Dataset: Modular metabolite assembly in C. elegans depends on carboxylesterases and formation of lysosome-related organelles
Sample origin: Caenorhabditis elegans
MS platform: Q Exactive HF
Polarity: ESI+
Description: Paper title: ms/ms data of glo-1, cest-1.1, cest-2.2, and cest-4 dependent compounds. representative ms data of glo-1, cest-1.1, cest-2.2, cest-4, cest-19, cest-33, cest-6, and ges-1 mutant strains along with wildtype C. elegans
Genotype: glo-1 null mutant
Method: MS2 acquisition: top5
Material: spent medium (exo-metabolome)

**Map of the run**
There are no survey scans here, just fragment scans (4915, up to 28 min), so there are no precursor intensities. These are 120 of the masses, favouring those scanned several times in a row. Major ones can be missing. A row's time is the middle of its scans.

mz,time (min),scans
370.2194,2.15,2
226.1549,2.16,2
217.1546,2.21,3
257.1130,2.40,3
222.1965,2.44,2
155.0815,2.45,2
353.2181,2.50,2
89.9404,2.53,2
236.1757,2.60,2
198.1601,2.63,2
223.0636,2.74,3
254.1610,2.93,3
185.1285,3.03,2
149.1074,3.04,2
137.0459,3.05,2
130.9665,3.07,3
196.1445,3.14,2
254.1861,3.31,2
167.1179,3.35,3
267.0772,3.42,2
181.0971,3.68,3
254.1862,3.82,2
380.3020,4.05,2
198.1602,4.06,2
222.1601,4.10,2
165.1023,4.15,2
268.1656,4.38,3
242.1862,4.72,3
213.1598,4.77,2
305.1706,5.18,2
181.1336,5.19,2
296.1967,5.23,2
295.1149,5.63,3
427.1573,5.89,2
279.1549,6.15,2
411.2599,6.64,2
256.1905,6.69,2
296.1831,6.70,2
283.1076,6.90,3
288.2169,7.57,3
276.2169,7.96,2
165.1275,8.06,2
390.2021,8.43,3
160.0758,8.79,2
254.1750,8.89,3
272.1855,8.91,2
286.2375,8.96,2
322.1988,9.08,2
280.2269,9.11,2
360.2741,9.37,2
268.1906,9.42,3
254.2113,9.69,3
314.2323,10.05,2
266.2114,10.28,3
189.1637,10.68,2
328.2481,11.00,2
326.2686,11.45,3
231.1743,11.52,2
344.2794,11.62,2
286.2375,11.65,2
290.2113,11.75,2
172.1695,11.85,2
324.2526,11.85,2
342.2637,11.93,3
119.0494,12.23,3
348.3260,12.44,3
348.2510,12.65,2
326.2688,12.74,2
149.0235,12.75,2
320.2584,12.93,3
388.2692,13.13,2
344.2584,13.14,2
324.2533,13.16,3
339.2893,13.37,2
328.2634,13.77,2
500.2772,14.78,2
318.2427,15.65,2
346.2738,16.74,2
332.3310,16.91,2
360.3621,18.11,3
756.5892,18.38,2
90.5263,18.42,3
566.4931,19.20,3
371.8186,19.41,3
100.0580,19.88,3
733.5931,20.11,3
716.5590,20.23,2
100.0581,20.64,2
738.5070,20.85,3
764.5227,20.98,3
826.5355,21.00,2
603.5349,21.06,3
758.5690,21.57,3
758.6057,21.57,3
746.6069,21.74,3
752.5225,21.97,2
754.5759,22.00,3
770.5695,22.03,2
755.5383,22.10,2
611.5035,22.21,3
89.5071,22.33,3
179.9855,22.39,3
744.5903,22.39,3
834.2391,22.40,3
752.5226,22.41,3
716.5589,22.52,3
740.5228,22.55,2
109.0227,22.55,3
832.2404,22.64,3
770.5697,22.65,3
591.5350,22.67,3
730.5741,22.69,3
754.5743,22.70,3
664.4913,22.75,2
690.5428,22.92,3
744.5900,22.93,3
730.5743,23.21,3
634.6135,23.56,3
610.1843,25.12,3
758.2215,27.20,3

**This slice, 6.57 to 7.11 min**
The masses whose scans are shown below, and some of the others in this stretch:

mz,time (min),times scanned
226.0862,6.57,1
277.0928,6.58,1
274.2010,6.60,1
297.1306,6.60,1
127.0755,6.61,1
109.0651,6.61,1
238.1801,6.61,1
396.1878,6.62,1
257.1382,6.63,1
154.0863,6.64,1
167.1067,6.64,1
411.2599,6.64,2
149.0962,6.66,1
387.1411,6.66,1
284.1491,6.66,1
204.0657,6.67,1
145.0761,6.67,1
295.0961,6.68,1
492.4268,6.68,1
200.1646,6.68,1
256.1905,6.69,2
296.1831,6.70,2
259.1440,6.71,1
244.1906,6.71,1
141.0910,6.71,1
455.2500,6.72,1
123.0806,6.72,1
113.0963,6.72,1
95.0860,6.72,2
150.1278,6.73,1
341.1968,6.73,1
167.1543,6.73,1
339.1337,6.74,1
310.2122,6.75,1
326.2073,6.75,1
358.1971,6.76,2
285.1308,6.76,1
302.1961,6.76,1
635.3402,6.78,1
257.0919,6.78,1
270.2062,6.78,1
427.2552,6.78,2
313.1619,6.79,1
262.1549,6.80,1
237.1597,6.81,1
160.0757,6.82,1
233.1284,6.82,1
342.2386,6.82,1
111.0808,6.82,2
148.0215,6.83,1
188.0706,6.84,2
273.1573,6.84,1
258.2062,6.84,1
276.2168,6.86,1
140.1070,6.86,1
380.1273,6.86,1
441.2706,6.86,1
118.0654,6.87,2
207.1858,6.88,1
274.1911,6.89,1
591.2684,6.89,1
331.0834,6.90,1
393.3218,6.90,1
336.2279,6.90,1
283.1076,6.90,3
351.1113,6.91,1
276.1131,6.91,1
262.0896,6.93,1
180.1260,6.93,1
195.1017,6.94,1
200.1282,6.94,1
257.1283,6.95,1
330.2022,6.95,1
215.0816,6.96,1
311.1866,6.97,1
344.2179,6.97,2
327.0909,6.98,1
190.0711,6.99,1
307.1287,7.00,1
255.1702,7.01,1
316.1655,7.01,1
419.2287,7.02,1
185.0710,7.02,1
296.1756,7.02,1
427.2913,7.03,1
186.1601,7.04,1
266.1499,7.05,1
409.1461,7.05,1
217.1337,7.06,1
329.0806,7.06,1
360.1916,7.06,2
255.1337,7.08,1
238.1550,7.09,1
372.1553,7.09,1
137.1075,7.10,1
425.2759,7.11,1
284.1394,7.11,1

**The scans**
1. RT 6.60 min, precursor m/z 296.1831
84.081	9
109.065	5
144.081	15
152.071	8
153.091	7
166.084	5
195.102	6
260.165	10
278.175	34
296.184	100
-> Tentative composition C14H27NNaO4+. Confidence 0.59.
Annotated peaks: 296.184: C14H27NNaO4+ precursor; 195.102: C11H15O3+; 166.084: C7H13NNaO2+; 153.091: C9H13O2+; 152.071: C8H10NO2+; 144.081: C10H10N+; 109.065: C7H9O+; 84.081: C5H10N+

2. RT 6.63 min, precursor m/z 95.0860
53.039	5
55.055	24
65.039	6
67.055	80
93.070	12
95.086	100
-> The ion is C7H11+. Confidence 1.00.
Annotated peaks: 95.086: C7H11+ precursor; 67.055: C5H7+; 65.039: C5H5+; 55.055: C4H7+; 53.039: C4H5+
Ranked candidates for C7H12O [M+H-H2O]+: 2E,4Z-Heptadien-1-ol, CCC=CC=CCO, p=13%; other, p=87%

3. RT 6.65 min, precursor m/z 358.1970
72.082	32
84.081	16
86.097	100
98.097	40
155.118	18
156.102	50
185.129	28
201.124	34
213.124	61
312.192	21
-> C16H28N3O6+; most likely C16H27N3O6 as [M+H]+. No structure assigned. Confidence 0.96.
Annotated peaks: 213.124: C10H17N2O3+; 201.124: C9H17N2O3+; 185.129: C9H17N2O2+; 156.102: C8H14NO2+; 155.118: C8H15N2O+; 98.097: C6H12N+; 86.097: C5H12N+; 84.081: C5H10N+; 72.082: C4H10N+

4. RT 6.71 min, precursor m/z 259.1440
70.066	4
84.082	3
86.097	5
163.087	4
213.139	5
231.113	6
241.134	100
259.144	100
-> The ion is C15H19N2O2+. Confidence 0.97.
Annotated peaks: 259.144: C15H19N2O2+ precursor; 241.134: C15H17N2O+; 231.113: C13H15N2O2+; 213.139: C14H17N2+; 163.087: C9H11N2O+; 86.097: C5H12N+; 70.066: C4H8N+

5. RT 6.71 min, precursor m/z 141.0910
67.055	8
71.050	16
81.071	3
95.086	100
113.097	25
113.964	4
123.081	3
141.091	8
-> The ion is C8H13O2+. Confidence 1.00.
Annotated peaks: 141.091: C8H13O2+ precursor; 113.097: C7H13O+; 95.086: C7H11+; 71.050: C4H7O+; 67.055: C5H7+

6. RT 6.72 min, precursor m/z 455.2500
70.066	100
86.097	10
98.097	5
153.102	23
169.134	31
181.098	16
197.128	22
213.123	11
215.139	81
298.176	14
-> C21H35N4O7+; most likely C21H34N4O7 as [M+H]+. No structure assigned. Confidence 0.79.
Annotated peaks: 215.139: C10H19N2O3+; 197.128: C10H17N2O2+; 181.098: C9H13N2O2+; 169.134: C9H17N2O+; 153.102: C8H13N2O+; 98.097: C6H12N+; 86.097: C5H12N+; 70.066: C4H8N+

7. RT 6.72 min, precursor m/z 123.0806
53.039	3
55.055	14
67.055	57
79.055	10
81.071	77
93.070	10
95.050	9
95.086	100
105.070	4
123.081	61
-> The ion is C8H11O+. Confidence 1.00.
Annotated peaks: 123.081: C8H11O+ precursor; 95.086: C7H11+; 95.050: C6H7O+; 93.070: C7H9+; 81.071: C6H9+; 79.055: C6H7+; 67.055: C5H7+; 55.055: C4H7+

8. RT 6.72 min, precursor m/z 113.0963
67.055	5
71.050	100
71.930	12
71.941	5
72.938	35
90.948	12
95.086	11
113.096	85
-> Tentative composition C7H13O+. Confidence 0.59.
Annotated peaks: 113.096: C7H13O+ precursor; 95.086: C7H11+; 71.050: C4H7O+; 67.055: C5H7+

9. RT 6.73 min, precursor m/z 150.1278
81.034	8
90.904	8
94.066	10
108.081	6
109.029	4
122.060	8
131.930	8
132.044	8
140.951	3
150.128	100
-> Tentative composition C10H16N+.

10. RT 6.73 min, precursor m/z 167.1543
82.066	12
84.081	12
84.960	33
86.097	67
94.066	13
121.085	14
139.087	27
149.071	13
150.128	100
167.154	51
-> The ion is C10H19N2+. Confidence 0.97.
Annotated peaks: 167.154: C10H19N2+ precursor; 150.128: C10H16N+; 94.066: C6H8N+; 86.097: C5H12N+; 84.081: C5H10N+; 82.066: C5H8N+

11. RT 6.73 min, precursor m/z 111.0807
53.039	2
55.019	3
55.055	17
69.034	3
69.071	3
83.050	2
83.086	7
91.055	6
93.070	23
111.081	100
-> The ion is C7H11O+. May be an in-source fragment. Confidence 1.00.
Annotated peaks: 111.081: C7H11O+ precursor; 93.070: C7H9+; 83.086: C6H11+; 83.050: C5H7O+; 69.071: C5H9+; 69.034: C4H5O+; 55.055: C4H7+; 55.019: C3H3O+; 53.039: C4H5+

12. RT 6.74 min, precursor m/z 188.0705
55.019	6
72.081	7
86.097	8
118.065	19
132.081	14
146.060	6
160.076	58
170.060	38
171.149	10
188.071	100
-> The ion is C11H10NO2+. Confidence 1.00.
Annotated peaks: 188.071: C11H10NO2+ precursor; 170.060: C11H8NO+; 160.076: C10H10NO+; 146.060: C9H8NO+; 132.081: C9H10N+; 118.065: C8H8N+; 55.019: C3H3O+

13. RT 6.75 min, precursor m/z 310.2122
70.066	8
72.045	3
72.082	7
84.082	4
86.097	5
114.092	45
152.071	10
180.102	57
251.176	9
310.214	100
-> The ion is C16H28N3O3+. Confidence 0.98.
Annotated peaks: 310.214: C16H28N3O3+ precursor; 251.176: C14H23N2O2+; 180.102: C10H14NO2+; 152.071: C8H10NO2+; 114.092: C6H12NO+; 86.097: C5H12N+; 84.082: C5H10N+; 72.082: C4H10N+; 72.045: C3H6NO+; 70.066: C4H8N+

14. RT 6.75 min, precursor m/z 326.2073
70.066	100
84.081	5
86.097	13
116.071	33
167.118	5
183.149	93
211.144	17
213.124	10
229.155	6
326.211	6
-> [M+H]+ of C16H27N3O4; a weak lead is Ile-Pro-Pro, CCC(C)C(N)C(=O)N1CCCC1C(=O)N1CCCC1C(=O)O or something close to it. Confidence 0.54. Class: Polypeptides.
Annotated peaks: 326.211: C16H28N3O4+ precursor; 229.155: C11H21N2O3+; 213.124: C10H17N2O3+; 211.144: C11H19N2O2+; 183.149: C10H19N2O+; 167.118: C9H15N2O+; 116.071: C5H10NO2+; 86.097: C5H12N+; 84.081: C5H10N+; 70.066: C4H8N+

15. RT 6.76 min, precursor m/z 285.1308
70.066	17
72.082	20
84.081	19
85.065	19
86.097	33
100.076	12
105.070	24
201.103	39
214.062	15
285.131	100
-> Fragments with one fitting formula: 105.070 C8H9+, 85.065 C5H9O+, 84.081 C5H10N+, 70.066 C4H8N+. Often a marker: 84.081 (lysine or pipecolate immonium), 70.066 (proline immonium); isomers are possible.

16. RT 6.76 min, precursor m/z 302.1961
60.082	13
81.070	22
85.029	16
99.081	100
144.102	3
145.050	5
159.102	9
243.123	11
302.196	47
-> C15H28NO5+; most likely C15H27NO5 as [M+H]+. No structure assigned. Confidence 0.94.
Annotated peaks: 302.196: C15H28NO5+ precursor; 243.123: C12H19O5+; 159.102: C8H15O3+; 145.050: C6H9O4+; 99.081: C6H11O+; 85.029: C4H5O2+; 81.070: C6H9+; 60.082: C3H10N+
Ranked candidates for C15H27NO5 [M+H]+: CC1CCCC(CC(=O)OC(CC(=O)[O-])C[N+](C)(C)C)O1 (in silico), p=12%; CCC1CCC(CC(=O)OC(CC(=O)[O-])C[N+](C)(C)C)O1 (in silico), p=3%; other, p=85%

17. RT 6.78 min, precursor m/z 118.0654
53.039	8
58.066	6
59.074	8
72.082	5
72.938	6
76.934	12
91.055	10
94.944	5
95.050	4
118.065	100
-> The ion is C8H8N+.

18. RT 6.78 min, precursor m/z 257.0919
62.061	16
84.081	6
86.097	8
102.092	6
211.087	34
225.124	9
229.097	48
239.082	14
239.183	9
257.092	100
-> Mass differences fit H2O to 239.082, CO to 229.097, CH2O2 to 211.087. Fragments with one fitting formula: 102.092 C5H12NO+, 86.097 C5H12N+, 84.081 C5H10N+, 62.061 C2H8NO+.

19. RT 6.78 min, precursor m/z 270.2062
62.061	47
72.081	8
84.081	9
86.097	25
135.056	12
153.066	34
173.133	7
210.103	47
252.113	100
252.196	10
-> Tentative composition C15H28NO3+.

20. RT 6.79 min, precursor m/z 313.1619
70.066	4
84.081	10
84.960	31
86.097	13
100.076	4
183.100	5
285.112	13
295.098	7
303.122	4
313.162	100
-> Fragments with one fitting formula: 100.076 C5H10NO+, 86.097 C5H12N+, 84.081 C5H10N+, 70.066 C4H8N+. Often a marker: 86.097 (leucine or isoleucine immonium), 84.081 (lysine or pipecolate immonium); isomers are possible.

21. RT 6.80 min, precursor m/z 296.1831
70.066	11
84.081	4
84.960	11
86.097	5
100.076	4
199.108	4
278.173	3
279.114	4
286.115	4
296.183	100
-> Mass differences fit H2O to 278.173. Fragments with one fitting formula: 100.076 C5H10NO+, 86.097 C5H12N+, 84.081 C5H10N+, 70.066 C4H8N+. Often a marker: 86.097 (leucine or isoleucine immonium), 84.081 (lysine or pipecolate immonium), 70.066 (proline immonium); isomers are possible.

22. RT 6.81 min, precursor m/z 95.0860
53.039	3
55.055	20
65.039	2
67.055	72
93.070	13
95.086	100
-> The ion is C7H11+. Confidence 1.00.
Annotated peaks: 95.086: C7H11+ precursor; 67.055: C5H7+; 55.055: C4H7+
Ranked candidates for C7H12O [M+H-H2O]+: 2E,4Z-Heptadien-1-ol, CCC=CC=CCO, p=13%; other, p=87%

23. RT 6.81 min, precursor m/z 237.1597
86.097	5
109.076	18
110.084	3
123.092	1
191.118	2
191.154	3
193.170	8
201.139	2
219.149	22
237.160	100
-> The ion is C13H21N2O2+. Confidence 0.97.
Annotated peaks: 237.160: C13H21N2O2+ precursor; 219.149: C13H19N2O+; 201.139: C13H17N2+; 193.170: C12H21N2+; 191.154: C12H19N2+; 123.092: C7H11N2+; 109.076: C6H9N2+; 86.097: C5H12N+

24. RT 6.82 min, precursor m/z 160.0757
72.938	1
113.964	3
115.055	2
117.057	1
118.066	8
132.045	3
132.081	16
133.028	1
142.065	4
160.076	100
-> The ion is C10H10NO+. Confidence 1.00.
Annotated peaks: 160.076: C10H10NO+ precursor; 142.065: C10H8N+; 132.081: C9H10N+; 132.045: C8H6NO+; 118.066: C8H8N+; 115.055: C9H7+

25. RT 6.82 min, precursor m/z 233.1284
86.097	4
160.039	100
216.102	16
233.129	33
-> C13H17N2O2+; most likely C13H16N2O2 as [M+H]+. No structure assigned. Confidence 0.99. Class: Isoindoles and derivatives.
Annotated peaks: 233.129: C13H17N2O2+ precursor; 216.102: C13H14NO2+; 160.039: C9H6NO2+; 86.097: C5H12N+
Ranked candidates for C13H16N2O2 [M+H]+: 2-(5-aminopentyl)isoindole-1,3-dione, NCCCCCN1C(=O)c2ccccc2C1=O, p=60%; other, p=40%

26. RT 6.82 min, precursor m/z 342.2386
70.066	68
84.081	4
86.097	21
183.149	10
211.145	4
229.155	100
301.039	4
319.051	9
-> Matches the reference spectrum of diprotin A. Formula C17H31N3O4, ion [M+H]+, structure CCC(C)C(N)C(=O)N1CCCC1C(=O)NC(C(=O)O)C(C)CC. Stereochemistry is not determined. Compound class: Carboxylic acids and derivatives.
Annotated peaks: 229.155: C11H21N2O3+; 211.145: C11H19N2O2+; 183.149: C10H19N2O+; 86.097: C5H12N+; 70.066: C4H8N+

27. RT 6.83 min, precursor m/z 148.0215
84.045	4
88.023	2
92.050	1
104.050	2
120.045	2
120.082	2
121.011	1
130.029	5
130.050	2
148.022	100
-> Mass differences fit HCN to 121.011.

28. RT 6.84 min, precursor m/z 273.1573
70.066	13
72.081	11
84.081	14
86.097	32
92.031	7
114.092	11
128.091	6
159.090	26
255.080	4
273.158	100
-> Fragments with one fitting formula: 114.092 C6H12NO+, 86.097 C5H12N+, 84.081 C5H10N+, 72.081 C4H10N+, 70.066 C4H8N+. Often a marker: 86.097 (leucine or isoleucine immonium), 84.081 (lysine or pipecolate immonium), 70.066 (proline immonium); isomers are possible.

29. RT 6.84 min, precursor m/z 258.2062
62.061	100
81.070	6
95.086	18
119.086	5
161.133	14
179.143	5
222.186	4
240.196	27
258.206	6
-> C14H28NO3+; most likely C14H27NO3 as [M+H]+. No structure assigned. Confidence 0.95.
Annotated peaks: 258.206: C14H28NO3+ precursor; 240.196: C14H26NO2+; 222.186: C14H24NO+; 179.143: C12H19O+; 161.133: C12H17+; 119.086: C9H11+; 95.086: C7H11+; 81.070: C6H9+; 62.061: C2H8NO+
Ranked candidates for C14H27NO3 [M+H]+: CCC(=O)CCCCCCCCC(=O)NCCO (in silico), p=15%; CC(=O)CCCCCCCCCC(=O)NCCO (in silico), p=4%; other, p=81%

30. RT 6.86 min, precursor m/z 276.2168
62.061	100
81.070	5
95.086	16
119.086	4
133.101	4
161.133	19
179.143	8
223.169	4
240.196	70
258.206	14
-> C14H30NO4+; most likely C14H29NO4 as [M+H]+. No structure assigned. Confidence 0.97.
Annotated peaks: 240.196: C14H26NO2+; 179.143: C12H19O+; 161.133: C12H17+; 133.101: C10H13+; 119.086: C9H11+; 95.086: C7H11+; 81.070: C6H9+; 62.061: C2H8NO+

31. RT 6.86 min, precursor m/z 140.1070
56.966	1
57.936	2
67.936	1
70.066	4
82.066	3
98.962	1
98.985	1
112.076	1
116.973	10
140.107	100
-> C8H14NO+; most likely C8H13NO as [M+H]+. No structure assigned.

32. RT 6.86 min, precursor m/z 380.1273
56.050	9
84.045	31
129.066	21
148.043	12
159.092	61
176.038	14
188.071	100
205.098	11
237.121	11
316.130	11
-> C17H22N3O5S+; most likely C17H21N3O5S as [M+H]+. No structure assigned. Confidence 0.83. Class: Carboxylic acids and derivatives.
Annotated peaks: 316.130: C16H18N3O4+; 205.098: C11H13N2O2+; 188.071: C11H10NO2+; 176.038: C6H10NO3S+; 159.092: C10H11N2+; 148.043: C5H10NO2S+; 129.066: C5H9N2O2+; 84.045: C4H6NO+; 56.050: C3H6N+

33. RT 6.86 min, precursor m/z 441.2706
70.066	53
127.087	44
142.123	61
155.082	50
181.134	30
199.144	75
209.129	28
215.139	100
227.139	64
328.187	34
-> C21H37N4O6+; most likely C21H36N4O6 as [M+H]+. No structure assigned. Confidence 0.98.
Annotated peaks: 227.139: C11H19N2O3+; 215.139: C10H19N2O3+; 209.129: C11H17N2O2+; 199.144: C10H19N2O2+; 181.134: C10H17N2O+; 155.082: C7H11N2O2+; 142.123: C8H16NO+; 127.087: C6H11N2O+; 70.066: C4H8N+

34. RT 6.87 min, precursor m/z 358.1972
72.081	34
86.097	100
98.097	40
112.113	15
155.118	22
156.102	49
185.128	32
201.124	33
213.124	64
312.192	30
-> C16H28N3O6+; most likely C16H27N3O6 as [M+H]+. No structure assigned. Confidence 0.96.
Annotated peaks: 312.192: C15H26N3O4+; 213.124: C10H17N2O3+; 201.124: C9H17N2O3+; 185.128: C9H17N2O2+; 156.102: C8H14NO2+; 155.118: C8H15N2O+; 112.113: C7H14N+; 98.097: C6H12N+; 86.097: C5H12N+; 72.081: C4H10N+

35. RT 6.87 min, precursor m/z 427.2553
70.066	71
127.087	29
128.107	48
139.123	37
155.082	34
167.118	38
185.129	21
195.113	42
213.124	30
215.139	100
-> C20H35N4O6+; most likely C20H34N4O6 as [M+H]+. No structure assigned. Confidence 0.88. Class: Polypeptides.
Annotated peaks: 215.139: C10H19N2O3+; 213.124: C10H17N2O3+; 195.113: C10H15N2O2+; 185.129: C9H17N2O2+; 167.118: C9H15N2O+; 155.082: C7H11N2O2+; 139.123: C8H15N2+; 128.107: C7H14NO+; 127.087: C6H11N2O+; 70.066: C4H8N+
Ranked candidates for C20H34N4O6 [M+H]+: CC(=O)NC(CC(C)C)C(=O)NCC(=O)N1CCCC1C(=O)NC(C(=O)O)C(C)C (in silico), p=12%; other, p=88%

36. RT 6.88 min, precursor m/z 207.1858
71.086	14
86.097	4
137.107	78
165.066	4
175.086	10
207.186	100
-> C13H23N2+; most likely C13H22N2 as [M+H]+. No structure assigned. Confidence 0.92.
Annotated peaks: 207.186: C13H23N2+ precursor; 137.107: C8H13N2+; 86.097: C5H12N+; 71.086: C5H11+
Ranked candidates for C13H22N2 [M+H]+: 2,4-dimethyl-6-(2-methylbutan-2-yl)benzene-1,3-diamine, CCC(C)(C)c1cc(C)c(N)c(C)c1N, p=20%; other, p=80%

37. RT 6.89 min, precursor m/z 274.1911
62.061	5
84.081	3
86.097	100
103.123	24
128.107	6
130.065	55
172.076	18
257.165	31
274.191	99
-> C16H24N3O+; most likely C16H23N3O as [M+H]+. No structure assigned. Confidence 0.97.
Annotated peaks: 274.191: C16H24N3O+ precursor; 172.076: C11H10NO+; 130.065: C9H8N+; 128.107: C7H14NO+; 103.123: C5H15N2+; 86.097: C5H12N+; 62.061: C2H8NO+
Ranked candidates for C16H23N3O [M+H]+: NCCCCCNC(=O)CCc1c[nH]c2ccccc12 (in silico), p=20%; other, p=80%

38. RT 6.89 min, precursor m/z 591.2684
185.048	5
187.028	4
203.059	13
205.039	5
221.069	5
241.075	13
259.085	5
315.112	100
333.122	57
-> Tentative formulas, best first: C31H40N2NaO8+ 0.09.

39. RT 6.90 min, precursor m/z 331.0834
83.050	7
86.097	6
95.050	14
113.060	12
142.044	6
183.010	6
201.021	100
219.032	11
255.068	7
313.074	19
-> Mass differences fit H2O to 313.074. Fragments with one fitting formula: 113.060 C6H9O2+, 95.050 C6H7O+, 86.097 C5H12N+, 83.050 C5H7O+.

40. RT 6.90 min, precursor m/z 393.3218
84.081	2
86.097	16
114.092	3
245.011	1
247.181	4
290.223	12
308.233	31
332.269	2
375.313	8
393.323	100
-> Mass differences fit H2O to 375.313. Fragments with one fitting formula: 114.092 C6H12NO+, 86.097 C5H12N+, 84.081 C5H10N+. Often a marker: 86.097 (leucine or isoleucine immonium); isomers are possible.

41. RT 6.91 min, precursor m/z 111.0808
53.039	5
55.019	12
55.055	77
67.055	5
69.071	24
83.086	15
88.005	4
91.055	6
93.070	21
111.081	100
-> The ion is C7H11O+. Confidence 1.00.
Annotated peaks: 111.081: C7H11O+ precursor; 93.070: C7H9+; 83.086: C6H11+; 69.071: C5H9+; 67.055: C5H7+; 55.055: C4H7+; 55.019: C3H3O+; 53.039: C4H5+
Ranked candidates for C7H12O2 [M+H-H2O]+: 2-heptenoic acid, CCCCC=CC(=O)O, p=13%; 5-propyloxolan-2-one, CCCC1CCC(=O)O1, p=6%; other, p=81%

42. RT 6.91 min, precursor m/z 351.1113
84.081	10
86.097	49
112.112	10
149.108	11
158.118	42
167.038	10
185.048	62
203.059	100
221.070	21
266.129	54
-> Fragments with one fitting formula: 158.118 C8H16NO2+, 149.108 C9H13N2+, 112.112 C7H14N+, 86.097 C5H12N+, 84.081 C5H10N+. Often a marker: 86.097 (leucine or isoleucine immonium); isomers are possible.

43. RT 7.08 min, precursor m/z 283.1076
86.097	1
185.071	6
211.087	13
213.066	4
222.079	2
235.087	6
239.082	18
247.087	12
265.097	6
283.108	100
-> C16H15N2O3+; most likely C16H14N2O3 as [M+H]+. No structure assigned. Confidence 0.86.
Annotated peaks: 283.108: C16H15N2O3+ precursor; 239.082: C14H11N2O2+; 235.087: C15H11N2O+; 213.066: C12H9N2O2+; 211.087: C13H11N2O+; 185.071: C11H9N2O+

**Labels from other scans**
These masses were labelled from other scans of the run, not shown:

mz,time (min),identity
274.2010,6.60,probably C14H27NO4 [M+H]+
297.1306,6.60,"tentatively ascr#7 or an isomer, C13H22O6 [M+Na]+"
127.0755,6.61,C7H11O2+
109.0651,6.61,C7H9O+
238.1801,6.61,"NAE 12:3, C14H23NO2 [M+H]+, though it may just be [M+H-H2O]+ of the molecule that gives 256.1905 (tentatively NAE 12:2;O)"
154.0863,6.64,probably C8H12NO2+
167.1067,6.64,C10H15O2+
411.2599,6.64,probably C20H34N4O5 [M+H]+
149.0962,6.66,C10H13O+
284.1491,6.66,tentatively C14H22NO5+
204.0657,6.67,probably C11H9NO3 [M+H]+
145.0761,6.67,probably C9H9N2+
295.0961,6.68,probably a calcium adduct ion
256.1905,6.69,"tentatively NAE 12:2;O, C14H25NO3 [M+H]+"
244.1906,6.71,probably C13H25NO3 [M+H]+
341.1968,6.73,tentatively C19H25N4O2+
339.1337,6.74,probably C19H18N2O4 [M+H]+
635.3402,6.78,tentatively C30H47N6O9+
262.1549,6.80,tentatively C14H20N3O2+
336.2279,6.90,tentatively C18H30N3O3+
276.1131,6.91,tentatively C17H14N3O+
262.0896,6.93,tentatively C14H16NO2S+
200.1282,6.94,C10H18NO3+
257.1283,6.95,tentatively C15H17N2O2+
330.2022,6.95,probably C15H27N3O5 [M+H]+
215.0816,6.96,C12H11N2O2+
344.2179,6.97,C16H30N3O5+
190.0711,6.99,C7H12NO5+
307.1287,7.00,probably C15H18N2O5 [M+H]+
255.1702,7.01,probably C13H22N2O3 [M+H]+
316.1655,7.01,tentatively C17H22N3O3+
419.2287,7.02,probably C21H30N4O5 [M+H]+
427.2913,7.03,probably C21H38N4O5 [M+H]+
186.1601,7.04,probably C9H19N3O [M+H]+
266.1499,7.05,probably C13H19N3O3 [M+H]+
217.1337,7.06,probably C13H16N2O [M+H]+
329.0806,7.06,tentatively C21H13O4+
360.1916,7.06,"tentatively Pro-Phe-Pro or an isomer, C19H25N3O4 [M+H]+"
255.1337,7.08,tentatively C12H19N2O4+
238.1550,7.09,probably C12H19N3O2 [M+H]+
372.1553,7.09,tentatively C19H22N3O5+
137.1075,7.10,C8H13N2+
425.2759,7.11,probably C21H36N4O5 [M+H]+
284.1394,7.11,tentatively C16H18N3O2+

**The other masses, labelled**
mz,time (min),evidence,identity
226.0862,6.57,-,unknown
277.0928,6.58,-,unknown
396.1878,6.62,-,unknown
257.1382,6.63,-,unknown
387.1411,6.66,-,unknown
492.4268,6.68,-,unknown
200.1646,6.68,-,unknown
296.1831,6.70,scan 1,tentatively C14H27NNaO4+
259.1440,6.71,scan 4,C15H19N2O2+
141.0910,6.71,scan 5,C8H13O2+
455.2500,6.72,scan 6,probably C21H34N4O7 [M+H]+
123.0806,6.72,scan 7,C8H11O+
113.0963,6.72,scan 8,tentatively C7H13O+
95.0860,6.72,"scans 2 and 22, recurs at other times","C7H11+ (perhaps background, or a peak's tail)"
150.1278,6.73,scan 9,tentatively C10H16N+
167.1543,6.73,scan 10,C10H19N2+
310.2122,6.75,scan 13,C16H28N3O3+
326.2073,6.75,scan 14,"tentatively Ile-Pro-Pro or an isomer, C16H27N3O4 [M+H]+"
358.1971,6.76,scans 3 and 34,probably C16H27N3O6 [M+H]+
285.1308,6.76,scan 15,unknown
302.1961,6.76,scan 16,probably C15H27NO5 [M+H]+
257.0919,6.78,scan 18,unknown
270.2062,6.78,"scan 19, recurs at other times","tentatively C15H28NO3+ (perhaps background, or a peak's tail)"
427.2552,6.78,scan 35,probably C20H34N4O6 [M+H]+
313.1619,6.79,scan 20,unknown
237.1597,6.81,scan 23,C13H21N2O2+
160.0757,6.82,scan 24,C10H10NO+
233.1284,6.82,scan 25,probably C13H16N2O2 [M+H]+
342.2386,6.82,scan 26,"putatively diprotin A or an isomer, C17H31N3O4 [M+H]+"
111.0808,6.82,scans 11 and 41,C7H11O+
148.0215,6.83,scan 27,unknown
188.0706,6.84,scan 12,C11H10NO2+
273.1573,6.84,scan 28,unknown
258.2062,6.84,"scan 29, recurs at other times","probably C14H27NO3 [M+H]+ (perhaps background, or a peak's tail)"
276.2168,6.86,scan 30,probably C14H29NO4 [M+H]+
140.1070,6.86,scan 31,probably C8H13NO [M+H]+
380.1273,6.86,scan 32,probably C17H21N3O5S [M+H]+
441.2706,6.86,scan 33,probably C21H36N4O6 [M+H]+
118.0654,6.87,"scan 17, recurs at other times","probably C8H8N+ (perhaps background, or a peak's tail)"
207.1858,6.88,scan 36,probably C13H22N2 [M+H]+
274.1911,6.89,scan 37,probably C16H23N3O [M+H]+
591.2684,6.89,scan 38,unknown
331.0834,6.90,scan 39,unknown
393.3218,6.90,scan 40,unknown
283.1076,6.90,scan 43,probably C16H14N2O3 [M+H]+
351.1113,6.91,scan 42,unknown
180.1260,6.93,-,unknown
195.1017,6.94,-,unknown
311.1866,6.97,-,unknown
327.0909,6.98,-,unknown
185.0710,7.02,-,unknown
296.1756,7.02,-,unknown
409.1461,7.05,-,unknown